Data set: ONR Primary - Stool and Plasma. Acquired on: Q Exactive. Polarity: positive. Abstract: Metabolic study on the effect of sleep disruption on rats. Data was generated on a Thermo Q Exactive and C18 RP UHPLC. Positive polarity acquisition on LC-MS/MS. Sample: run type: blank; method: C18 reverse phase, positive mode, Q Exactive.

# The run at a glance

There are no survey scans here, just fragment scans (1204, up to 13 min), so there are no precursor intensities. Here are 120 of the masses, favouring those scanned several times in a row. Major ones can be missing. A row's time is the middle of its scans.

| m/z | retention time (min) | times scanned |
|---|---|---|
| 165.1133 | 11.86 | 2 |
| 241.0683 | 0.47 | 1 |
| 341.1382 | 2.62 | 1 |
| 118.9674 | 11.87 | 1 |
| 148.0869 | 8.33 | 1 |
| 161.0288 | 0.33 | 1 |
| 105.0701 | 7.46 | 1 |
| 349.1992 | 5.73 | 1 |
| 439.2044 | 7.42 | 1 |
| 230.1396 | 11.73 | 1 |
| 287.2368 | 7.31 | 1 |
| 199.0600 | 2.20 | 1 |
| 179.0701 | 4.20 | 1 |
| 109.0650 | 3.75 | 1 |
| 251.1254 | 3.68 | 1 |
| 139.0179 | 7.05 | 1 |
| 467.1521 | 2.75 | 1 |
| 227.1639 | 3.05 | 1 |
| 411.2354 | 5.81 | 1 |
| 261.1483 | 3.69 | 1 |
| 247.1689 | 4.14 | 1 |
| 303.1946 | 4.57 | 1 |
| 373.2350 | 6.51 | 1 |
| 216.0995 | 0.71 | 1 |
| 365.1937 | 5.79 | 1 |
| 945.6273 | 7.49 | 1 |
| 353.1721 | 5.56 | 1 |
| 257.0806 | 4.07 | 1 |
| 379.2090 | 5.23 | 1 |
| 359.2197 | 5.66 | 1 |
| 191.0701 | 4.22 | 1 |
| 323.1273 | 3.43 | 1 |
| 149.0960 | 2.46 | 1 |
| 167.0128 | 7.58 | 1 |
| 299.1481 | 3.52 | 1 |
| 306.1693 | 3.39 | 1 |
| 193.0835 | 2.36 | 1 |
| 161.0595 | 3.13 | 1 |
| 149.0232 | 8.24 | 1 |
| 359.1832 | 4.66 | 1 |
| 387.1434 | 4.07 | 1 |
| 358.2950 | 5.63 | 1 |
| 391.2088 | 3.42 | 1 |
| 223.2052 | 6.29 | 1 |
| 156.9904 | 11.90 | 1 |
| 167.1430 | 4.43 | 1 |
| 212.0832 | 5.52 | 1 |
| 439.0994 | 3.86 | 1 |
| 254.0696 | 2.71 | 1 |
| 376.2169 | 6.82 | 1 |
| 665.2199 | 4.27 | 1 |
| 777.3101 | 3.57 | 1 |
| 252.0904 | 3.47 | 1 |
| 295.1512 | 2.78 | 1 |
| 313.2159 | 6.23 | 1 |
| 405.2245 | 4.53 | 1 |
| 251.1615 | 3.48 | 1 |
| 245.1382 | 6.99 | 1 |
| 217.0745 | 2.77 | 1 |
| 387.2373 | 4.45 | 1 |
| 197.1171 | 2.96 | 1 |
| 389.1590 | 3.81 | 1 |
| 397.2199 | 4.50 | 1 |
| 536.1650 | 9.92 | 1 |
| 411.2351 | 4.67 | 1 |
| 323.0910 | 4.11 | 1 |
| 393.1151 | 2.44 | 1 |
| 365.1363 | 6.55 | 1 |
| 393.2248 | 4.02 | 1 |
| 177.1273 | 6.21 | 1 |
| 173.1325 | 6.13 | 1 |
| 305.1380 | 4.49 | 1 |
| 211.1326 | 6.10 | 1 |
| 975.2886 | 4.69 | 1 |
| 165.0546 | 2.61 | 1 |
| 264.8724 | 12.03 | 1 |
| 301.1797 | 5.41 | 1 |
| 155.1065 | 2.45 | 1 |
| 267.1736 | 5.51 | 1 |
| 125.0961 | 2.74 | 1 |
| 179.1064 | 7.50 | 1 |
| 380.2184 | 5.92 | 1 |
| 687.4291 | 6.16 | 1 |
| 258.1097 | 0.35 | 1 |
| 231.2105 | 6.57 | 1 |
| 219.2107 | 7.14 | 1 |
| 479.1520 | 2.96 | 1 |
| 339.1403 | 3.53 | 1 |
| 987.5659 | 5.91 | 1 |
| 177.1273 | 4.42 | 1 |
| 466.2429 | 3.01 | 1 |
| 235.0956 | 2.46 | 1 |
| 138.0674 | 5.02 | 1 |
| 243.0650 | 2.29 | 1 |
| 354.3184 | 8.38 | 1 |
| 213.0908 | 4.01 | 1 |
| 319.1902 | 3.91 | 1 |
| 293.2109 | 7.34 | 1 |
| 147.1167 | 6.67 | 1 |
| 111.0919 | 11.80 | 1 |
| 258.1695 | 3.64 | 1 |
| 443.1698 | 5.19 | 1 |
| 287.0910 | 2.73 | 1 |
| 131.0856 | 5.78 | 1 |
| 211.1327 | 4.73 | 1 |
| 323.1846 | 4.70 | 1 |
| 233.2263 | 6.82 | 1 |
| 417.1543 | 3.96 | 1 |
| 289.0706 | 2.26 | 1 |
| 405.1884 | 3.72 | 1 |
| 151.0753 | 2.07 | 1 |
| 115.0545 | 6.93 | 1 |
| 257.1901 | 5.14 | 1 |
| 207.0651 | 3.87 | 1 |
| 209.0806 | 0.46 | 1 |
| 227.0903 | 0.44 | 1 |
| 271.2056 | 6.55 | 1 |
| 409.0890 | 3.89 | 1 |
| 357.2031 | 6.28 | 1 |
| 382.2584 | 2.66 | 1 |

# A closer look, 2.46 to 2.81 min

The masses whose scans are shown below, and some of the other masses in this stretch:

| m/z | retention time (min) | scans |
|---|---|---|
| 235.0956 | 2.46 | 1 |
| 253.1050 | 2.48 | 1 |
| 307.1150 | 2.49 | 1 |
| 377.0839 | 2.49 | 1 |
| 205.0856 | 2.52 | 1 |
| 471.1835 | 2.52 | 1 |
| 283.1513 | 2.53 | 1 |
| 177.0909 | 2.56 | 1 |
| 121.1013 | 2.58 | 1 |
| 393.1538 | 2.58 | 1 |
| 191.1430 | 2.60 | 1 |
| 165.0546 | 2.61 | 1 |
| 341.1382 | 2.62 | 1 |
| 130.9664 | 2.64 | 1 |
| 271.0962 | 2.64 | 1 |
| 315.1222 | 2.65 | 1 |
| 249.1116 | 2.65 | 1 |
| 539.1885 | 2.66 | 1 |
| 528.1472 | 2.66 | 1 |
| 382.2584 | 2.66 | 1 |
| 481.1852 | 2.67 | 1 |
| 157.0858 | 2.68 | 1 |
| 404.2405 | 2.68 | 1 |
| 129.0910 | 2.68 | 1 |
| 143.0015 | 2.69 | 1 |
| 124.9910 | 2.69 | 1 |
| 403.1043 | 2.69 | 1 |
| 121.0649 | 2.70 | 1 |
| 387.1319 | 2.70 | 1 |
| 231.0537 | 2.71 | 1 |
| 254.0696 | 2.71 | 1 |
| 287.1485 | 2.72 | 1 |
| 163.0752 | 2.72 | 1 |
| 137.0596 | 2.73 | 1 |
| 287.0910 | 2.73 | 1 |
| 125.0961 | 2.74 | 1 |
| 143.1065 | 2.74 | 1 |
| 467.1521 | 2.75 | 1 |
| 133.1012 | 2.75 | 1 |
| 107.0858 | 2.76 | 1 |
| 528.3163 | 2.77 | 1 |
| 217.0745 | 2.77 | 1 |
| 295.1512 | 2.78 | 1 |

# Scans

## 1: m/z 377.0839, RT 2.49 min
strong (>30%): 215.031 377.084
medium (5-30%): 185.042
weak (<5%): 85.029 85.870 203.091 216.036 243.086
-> C16H18NaO9+; most likely C16H18O9 as [M+Na]+. No structure assigned.
Peaks:
  85.029: C4H5O2+
  185.042: C6H10NaO5+
  215.031: C10H8NaO4+
  377.084: C16H18NaO9+ precursor

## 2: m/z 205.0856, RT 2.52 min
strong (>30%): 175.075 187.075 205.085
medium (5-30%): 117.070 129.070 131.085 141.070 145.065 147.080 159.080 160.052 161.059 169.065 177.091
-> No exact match. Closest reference: 1-[3-hydroxy-2-(2-hydroxypropan-2-yl)-2,3-dihydro-1-benzofuran-5-yl]ethanone, CC(=O)c1ccc2c(c1)C(O)C(C(C)(C)O)O2 ([M+H-H2O]+ 219.1016), shifted by -14.0157 (-CH2). Ion formula C12H13O3+. The link is tentative.
Peaks:
  117.070: C9H9+
  129.070: C10H9+
  131.085: C10H11+
  141.070: C11H9+
  145.065: C10H9O+
  159.080: C11H11O+
  160.052: C10H8O2+•
  161.059: C10H9O2+
  169.065: C12H9O+
  175.075: C11H11O2+
  187.075: C12H11O2+
  205.085: C12H13O3+ precursor

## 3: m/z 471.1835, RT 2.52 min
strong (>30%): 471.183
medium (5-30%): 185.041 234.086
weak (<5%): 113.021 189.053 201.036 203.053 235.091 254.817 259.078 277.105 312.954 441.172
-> C20H32NaO11+; most likely C20H32O11 as [M+Na]+. No structure assigned. Class: Benzene and substituted derivatives.
Peaks:
  113.021: C3H6NaO3+
  189.053: C9H10NaO3+
  203.053: C6H12NaO6+
  234.086: C11H15NaO4+•
  277.105: C13H18NaO5+
  471.183: C20H32NaO11+ precursor
Chance of each structure for C20H32O11 [M+Na]+:
  COc1cc(CCCO)cc(OC)c1OC(CO)COC1OC(CO)C(O)C(O)C1O (in silico): 0.19
  COc1cc(OC(CO)COC2OC(CO)C(O)C(O)C2O)c(OC)cc1CCCO: 0.13
  not listed: 0.68

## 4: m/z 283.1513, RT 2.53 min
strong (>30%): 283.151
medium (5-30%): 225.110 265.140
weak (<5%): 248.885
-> Ion formula probably C13H24NaO5+. This scan alone may not settle the call.
Peaks:
  225.110: C10H18NaO4+
  283.151: C13H24NaO5+ precursor

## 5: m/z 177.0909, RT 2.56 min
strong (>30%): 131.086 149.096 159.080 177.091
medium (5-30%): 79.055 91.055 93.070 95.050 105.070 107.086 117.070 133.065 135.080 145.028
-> C11H13O2+; most likely C11H12O2 as [M+H]+. No structure assigned.
Peaks:
  79.055: C6H7+
  91.055: C7H7+
  93.070: C7H9+
  95.050: C6H7O+
  105.070: C8H9+
  107.086: C8H11+
  117.070: C9H9+
  131.086: C10H11+
  133.065: C9H9O+
  135.080: C9H11O+
  149.096: C10H13O+
  159.080: C11H11O+
  177.091: C11H13O2+ precursor
Chance of each structure for C11H12O2 [M+H]+:
  tetracyclo[6.3.0.02,6.05,9]undecane-3,11-dione, O=C1CC2C3CC(=O)C4C3CC2C14: 0.06
  2,3a,5,6,7,7a-hexahydro-1H-cyclopenta[a]pentalene-3,4-dione, O=C1CCC2=C1C1C(=O)CCC1C2: 0.04
  not listed: 0.90

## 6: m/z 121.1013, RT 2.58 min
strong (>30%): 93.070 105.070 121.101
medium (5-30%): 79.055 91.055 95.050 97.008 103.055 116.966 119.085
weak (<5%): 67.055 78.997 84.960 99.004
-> Ion formula C9H13+; adduct and structure open. Class: Benzene and substituted derivatives. Possibly formed in the source.
Peaks:
  67.055: C5H7+
  79.055: C6H7+
  91.055: C7H7+
  93.070: C7H9+
  105.070: C8H9+
  121.101: C9H13+ precursor

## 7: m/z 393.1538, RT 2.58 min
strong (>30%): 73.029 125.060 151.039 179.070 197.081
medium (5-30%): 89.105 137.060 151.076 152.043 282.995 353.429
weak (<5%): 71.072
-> Ion formula C20H25O8+; adduct and structure open. Class: Organooxygen compounds.
Peaks:
  73.029: C3H5O2+
  125.060: C7H9O2+
  137.060: C8H9O2+
  151.039: C8H7O3+
  151.076: C9H11O2+
  179.070: C10H11O3+
  197.081: C10H13O4+

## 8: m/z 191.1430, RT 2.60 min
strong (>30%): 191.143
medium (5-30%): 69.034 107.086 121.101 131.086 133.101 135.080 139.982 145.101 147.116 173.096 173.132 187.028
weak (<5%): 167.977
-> Ion formula C13H19O+; adduct and structure open.
Peaks:
  69.034: C4H5O+
  107.086: C8H11+
  121.101: C9H13+
  131.086: C10H11+
  133.101: C10H13+
  135.080: C9H11O+
  145.101: C11H13+
  147.116: C11H15+
  173.132: C13H17+
  191.143: C13H19O+ precursor
Chance of each structure for C13H18O [M+H]+:
  4-[(E)-but-2-enylidene]-3,5,5-trimethylcyclohex-2-en-1-one, CC=CC=C1C(C)=CC(=O)CC1(C)C: 0.24
  not listed: 0.76

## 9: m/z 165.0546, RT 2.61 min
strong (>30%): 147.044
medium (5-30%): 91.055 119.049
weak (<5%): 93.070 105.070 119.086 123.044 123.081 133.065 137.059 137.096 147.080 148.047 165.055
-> Ion formula C9H9O3+; adduct and structure open. Class: Cinnamic acids and derivatives.
Peaks:
  91.055: C7H7+
  119.049: C8H7O+
  147.044: C9H7O2+
  165.055: C9H9O3+ precursor

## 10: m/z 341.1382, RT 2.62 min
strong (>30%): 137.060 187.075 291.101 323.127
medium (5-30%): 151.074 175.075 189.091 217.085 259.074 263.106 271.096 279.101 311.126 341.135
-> Likely pinoresinol, COc1cc(C2OCC3C(c4ccc(O)c(OC)c4)OCC23)ccc1O (C20H22O6, [M+H-H2O]+).

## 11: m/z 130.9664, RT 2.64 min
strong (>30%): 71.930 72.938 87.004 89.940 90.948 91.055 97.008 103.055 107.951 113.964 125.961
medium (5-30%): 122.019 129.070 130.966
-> Reads as iron adduct ion (FeC2H5NO2+).

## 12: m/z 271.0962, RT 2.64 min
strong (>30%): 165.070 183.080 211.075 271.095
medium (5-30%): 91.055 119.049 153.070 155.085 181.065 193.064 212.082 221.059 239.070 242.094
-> Neutral losses: CH4O to 239.070, C2H4O2 to 211.075. Fragments with one fitting formula: 155.085 C12H11+, 91.055 C7H7+. Commonly read as 91.055 (benzyl or tropylium), though other structures fit. No confident formula. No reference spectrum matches.

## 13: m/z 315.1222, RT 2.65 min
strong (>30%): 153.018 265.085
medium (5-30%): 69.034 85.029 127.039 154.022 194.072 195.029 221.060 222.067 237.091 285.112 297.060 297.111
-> Ion formula C18H19O5+; adduct and structure open.
Peaks:
  69.034: C4H5O+
  85.029: C4H5O2+
  127.039: C6H7O3+
  153.018: C7H5O4+
  195.029: C9H7O5+
  221.060: C15H9O2+
  237.091: C16H13O2+
  285.112: C17H17O4+

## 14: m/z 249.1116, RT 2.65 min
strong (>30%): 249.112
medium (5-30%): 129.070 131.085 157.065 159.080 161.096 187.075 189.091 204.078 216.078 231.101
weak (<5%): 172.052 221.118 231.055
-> Ion formula C14H17O4+; adduct and structure open.
Peaks:
  129.070: C10H9+
  131.085: C10H11+
  157.065: C11H9O+
  159.080: C11H11O+
  161.096: C11H13O+
  172.052: C11H8O2+•
  187.075: C12H11O2+
  189.091: C12H13O2+
  204.078: C12H12O3+•
  216.078: C13H12O3+•
  221.118: C13H17O3+
  249.112: C14H17O4+ precursor

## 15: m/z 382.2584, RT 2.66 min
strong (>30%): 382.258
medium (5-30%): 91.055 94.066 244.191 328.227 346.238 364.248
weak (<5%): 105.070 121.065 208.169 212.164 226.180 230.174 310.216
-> C21H36NO5+; most likely C21H35NO5 as [M+H]+. No structure assigned.
Peaks:
  91.055: C7H7+
  94.066: C6H8N+
  105.070: C8H9+
  121.065: C8H9O+
  208.169: C13H22NO+
  212.164: C12H22NO2+
  244.191: C13H26NO3+
  310.216: C18H30O4+•
  346.238: C21H32NO3+
  364.248: C21H34NO4+
  382.258: C21H36NO5+ precursor

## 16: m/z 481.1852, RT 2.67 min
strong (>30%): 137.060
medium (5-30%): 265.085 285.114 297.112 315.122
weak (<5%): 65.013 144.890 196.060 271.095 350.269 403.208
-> Ion formula probably C27H29O8+.
Peaks:
  137.060: C8H9O2+
  285.114: C17H17O4+
  297.112: C18H17O4+

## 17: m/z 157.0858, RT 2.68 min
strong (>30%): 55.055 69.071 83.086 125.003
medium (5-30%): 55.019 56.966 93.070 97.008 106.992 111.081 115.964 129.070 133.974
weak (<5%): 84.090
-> Ion formula C8H13O3+; adduct and structure open.
Peaks:
  55.019: C3H3O+
  55.055: C4H7+
  69.071: C5H9+
  83.086: C6H11+
  93.070: C7H9+
  111.081: C7H11O+
Chance of each structure:
  Suberic acid, O=C(O)CCCCCCC(=O)O as [M+H-H2O]+: 0.19
  3,3,5-trimethyloxane-2,6-dione, CC1CC(C)(C)C(=O)OC1=O as [M+H]+: 0.08
  3-ethyl-3-methyloxane-2,6-dione, CCC1(C)CCC(=O)OC1=O as [M+H]+: 0.07
  3,3-dimethyloxepane-2,7-dione, CC1(C)CCCC(=O)OC1=O as [M+H]+: 0.06
  not listed: 0.60

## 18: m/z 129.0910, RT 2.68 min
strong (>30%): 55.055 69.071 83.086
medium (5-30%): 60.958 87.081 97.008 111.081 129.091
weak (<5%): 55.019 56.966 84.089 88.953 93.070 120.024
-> C7H13O2+; most likely C7H12O2 as [M+H]+. No structure assigned. Class: Lactones.
Peaks:
  55.055: C4H7+
  69.071: C5H9+
  83.086: C6H11+
  87.081: C5H11O+
  111.081: C7H11O+
  129.091: C7H13O2+ precursor
Chance of each structure for C7H12O2 [M+H]+:
  CCC1CCCC(=O)O1: 0.04
  4-butan-2-yloxetan-2-one, CCC(C)C1CC(=O)O1: 0.04
  CC1CCC(=O)OC1C: 0.04
  not listed: 0.88

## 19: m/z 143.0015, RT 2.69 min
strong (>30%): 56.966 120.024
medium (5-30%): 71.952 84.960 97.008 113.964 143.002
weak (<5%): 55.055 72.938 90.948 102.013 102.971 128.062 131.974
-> Reads as calcium adduct ion (CaC4H7O3+).

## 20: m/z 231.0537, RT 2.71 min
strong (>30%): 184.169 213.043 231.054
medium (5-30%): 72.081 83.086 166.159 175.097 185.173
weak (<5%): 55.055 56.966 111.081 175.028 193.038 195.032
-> Likely metal adduct ion. This scan alone may not settle the call.

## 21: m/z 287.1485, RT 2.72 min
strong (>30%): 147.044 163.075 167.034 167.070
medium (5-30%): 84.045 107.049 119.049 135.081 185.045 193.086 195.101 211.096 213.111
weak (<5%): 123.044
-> Ion formula probably C14H23O6+. Another ion of the same compound would help confirm this.
Peaks:
  107.049: C7H7O+
  119.049: C8H7O+
  135.081: C9H11O+
  147.044: C9H7O2+
  167.070: C9H11O3+
  185.045: C8H9O5+
  193.086: C11H13O3+
  195.101: C11H15O3+
  211.096: C11H15O4+

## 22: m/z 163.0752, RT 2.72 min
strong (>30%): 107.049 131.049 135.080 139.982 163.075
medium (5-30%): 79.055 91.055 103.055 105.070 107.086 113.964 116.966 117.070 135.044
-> Ion formula C10H11O2+; adduct and structure open.
Peaks:
  79.055: C6H7+
  91.055: C7H7+
  103.055: C8H7+
  105.070: C8H9+
  107.049: C7H7O+
  107.086: C8H11+
  117.070: C9H9+
  131.049: C9H7O+
  135.044: C8H7O2+
  135.080: C9H11O+
  163.075: C10H11O2+ precursor

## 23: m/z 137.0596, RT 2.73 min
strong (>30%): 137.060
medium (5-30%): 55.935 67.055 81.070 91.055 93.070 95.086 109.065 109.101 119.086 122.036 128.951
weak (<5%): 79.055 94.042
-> Ion formula C8H9O2+; adduct and structure open.
Peaks:
  67.055: C5H7+
  79.055: C6H7+
  81.070: C6H9+
  91.055: C7H7+
  93.070: C7H9+
  94.042: C6H6O+•
  109.065: C7H9O+
  122.036: C7H6O2+•
  137.060: C8H9O2+ precursor
Chance of each structure for C8H8O2 [M+H]+:
  2,5-Dimethyl-1,4-benzoquinone, CC1=CC(=O)C(C)=CC1=O: 0.07
  Phenylacetic acid, O=C(O)Cc1ccccc1: 0.05
  not listed: 0.88

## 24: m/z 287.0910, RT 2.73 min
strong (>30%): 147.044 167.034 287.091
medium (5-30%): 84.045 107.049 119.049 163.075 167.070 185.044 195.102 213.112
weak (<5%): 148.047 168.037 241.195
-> Likely Sakuranetin, COc1cc(O)c2c(c1)OC(c1ccc(O)cc1)CC2=O (C16H14O5, [M+H]+). Class: Flavonoids.
Peaks:
  107.049: C7H7O+
  119.049: C8H7O+
  147.044: C9H7O2+
  163.075: C10H11O2+
  167.034: C8H7O4+
  167.070: C9H11O3+
  185.044: C8H9O5+
  287.091: C16H15O5+ precursor
Chance of each structure for C16H14O5 [M+H]+:
  Sakuranetin, COc1cc(O)c2c(c1)OC(c1ccc(O)cc1)CC2=O: 0.72
  not listed: 0.28

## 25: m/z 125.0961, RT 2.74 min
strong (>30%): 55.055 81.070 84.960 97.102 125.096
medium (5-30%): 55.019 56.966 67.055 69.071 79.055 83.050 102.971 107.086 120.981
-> C8H13O+; most likely C8H12O as [M+H]+. No structure assigned.
Peaks:
  55.019: C3H3O+
  55.055: C4H7+
  67.055: C5H7+
  69.071: C5H9+
  79.055: C6H7+
  81.070: C6H9+
  83.050: C5H7O+
  97.102: C7H13+
  107.086: C8H11+
  125.096: C8H13O+ precursor

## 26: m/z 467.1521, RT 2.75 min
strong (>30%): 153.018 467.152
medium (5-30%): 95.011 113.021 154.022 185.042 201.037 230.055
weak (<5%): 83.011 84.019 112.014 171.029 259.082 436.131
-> C20H28NaO11+; most likely C20H28O11 as [M+Na]+. No structure assigned.
Peaks:
  95.011: C3H4NaO2+
  113.021: C3H6NaO3+
  153.018: C7H5O4+
  185.042: C6H10NaO5+
  201.037: C6H10NaO6+
  230.055: C11H11NaO4+•
  259.082: C11H15O7+
  467.152: C20H28NaO11+ precursor

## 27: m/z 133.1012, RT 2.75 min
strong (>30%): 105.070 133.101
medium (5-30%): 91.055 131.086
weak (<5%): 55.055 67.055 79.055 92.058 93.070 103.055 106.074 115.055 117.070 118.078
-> Ion formula C10H13+; adduct and structure open.
Peaks:
  91.055: C7H7+
  93.070: C7H9+
  105.070: C8H9+
  133.101: C10H13+ precursor

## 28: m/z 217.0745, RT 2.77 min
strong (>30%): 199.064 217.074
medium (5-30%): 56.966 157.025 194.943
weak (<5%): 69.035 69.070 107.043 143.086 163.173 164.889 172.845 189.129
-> Neutral losses: H2O to 199.064. Fragments with one fitting formula: 143.086 C11H11+, 69.070 C5H9+. No confident formula. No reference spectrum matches.

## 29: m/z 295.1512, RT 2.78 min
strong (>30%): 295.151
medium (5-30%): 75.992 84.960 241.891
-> Ion formula probably C14H24NaO5+. Another ion of the same compound would help confirm this.

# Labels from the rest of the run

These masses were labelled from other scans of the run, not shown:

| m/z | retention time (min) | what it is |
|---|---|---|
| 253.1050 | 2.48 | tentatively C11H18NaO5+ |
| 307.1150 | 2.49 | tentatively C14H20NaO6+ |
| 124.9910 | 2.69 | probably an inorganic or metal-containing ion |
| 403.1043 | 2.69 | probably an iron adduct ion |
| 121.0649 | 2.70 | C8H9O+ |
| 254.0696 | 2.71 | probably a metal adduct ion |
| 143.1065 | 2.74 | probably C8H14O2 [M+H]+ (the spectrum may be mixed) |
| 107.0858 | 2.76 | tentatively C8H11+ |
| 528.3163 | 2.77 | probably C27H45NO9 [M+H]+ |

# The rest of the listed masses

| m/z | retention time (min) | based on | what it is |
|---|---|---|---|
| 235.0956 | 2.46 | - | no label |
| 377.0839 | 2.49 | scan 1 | probably C16H18O9 [M+Na]+ |
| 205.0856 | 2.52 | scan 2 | C12H13O3+ |
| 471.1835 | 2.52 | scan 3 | probably C20H32O11 [M+Na]+ |
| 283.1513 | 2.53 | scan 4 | tentatively C13H24NaO5+ |
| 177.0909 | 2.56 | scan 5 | probably C11H12O2 [M+H]+ |
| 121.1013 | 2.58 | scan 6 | C9H13+ |
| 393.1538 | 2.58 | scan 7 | C20H25O8+ |
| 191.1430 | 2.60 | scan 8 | C13H19O+ |
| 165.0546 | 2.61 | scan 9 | C9H9O3+ |
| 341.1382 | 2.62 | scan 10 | likely pinoresinol, C20H22O6 [M+H-H2O]+ |
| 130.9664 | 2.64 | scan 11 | probably an iron adduct ion |
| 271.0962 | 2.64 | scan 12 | no label |
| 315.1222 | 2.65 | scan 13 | C18H19O5+ |
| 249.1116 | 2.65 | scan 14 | C14H17O4+ |
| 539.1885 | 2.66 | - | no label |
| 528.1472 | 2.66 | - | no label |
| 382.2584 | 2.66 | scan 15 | probably C21H35NO5 [M+H]+ |
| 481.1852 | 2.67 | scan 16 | tentatively C27H29O8+ |
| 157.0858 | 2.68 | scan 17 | C8H13O3+ |
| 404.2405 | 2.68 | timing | probably [M+Na]+ of the molecule that gives 382.2584 (C21H35NO5) |
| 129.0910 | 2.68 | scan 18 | probably C7H12O2 [M+H]+ |
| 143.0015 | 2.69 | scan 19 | probably a calcium adduct ion |
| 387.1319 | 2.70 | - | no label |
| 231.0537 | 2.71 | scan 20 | probably a metal adduct ion |
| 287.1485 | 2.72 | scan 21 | tentatively C14H23O6+ |
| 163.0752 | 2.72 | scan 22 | C10H11O2+ |
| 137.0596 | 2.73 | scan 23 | C8H9O2+ |
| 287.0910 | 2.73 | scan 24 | likely Sakuranetin, C16H14O5 [M+H]+ |
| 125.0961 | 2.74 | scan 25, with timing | probably [M+H-H2O]+ of the molecule that gives 143.1065 (C8H14O2) |
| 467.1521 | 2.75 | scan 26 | probably C20H28O11 [M+Na]+ |
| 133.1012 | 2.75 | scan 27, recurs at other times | C10H13+ (perhaps background, or a peak's tail) |
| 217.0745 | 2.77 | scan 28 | no label |
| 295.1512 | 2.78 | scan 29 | tentatively C14H24NaO5+ |

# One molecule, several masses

- At 2.66 min, 2 masses probably come from one molecule, C21H35NO5: 382.2584 [M+H]+ and 404.2405 [M+Na]+.
- At 2.74 min, 2 masses probably come from one molecule, C8H14O2: 143.1065 [M+H]+ and 125.0961 [M+H-H2O]+.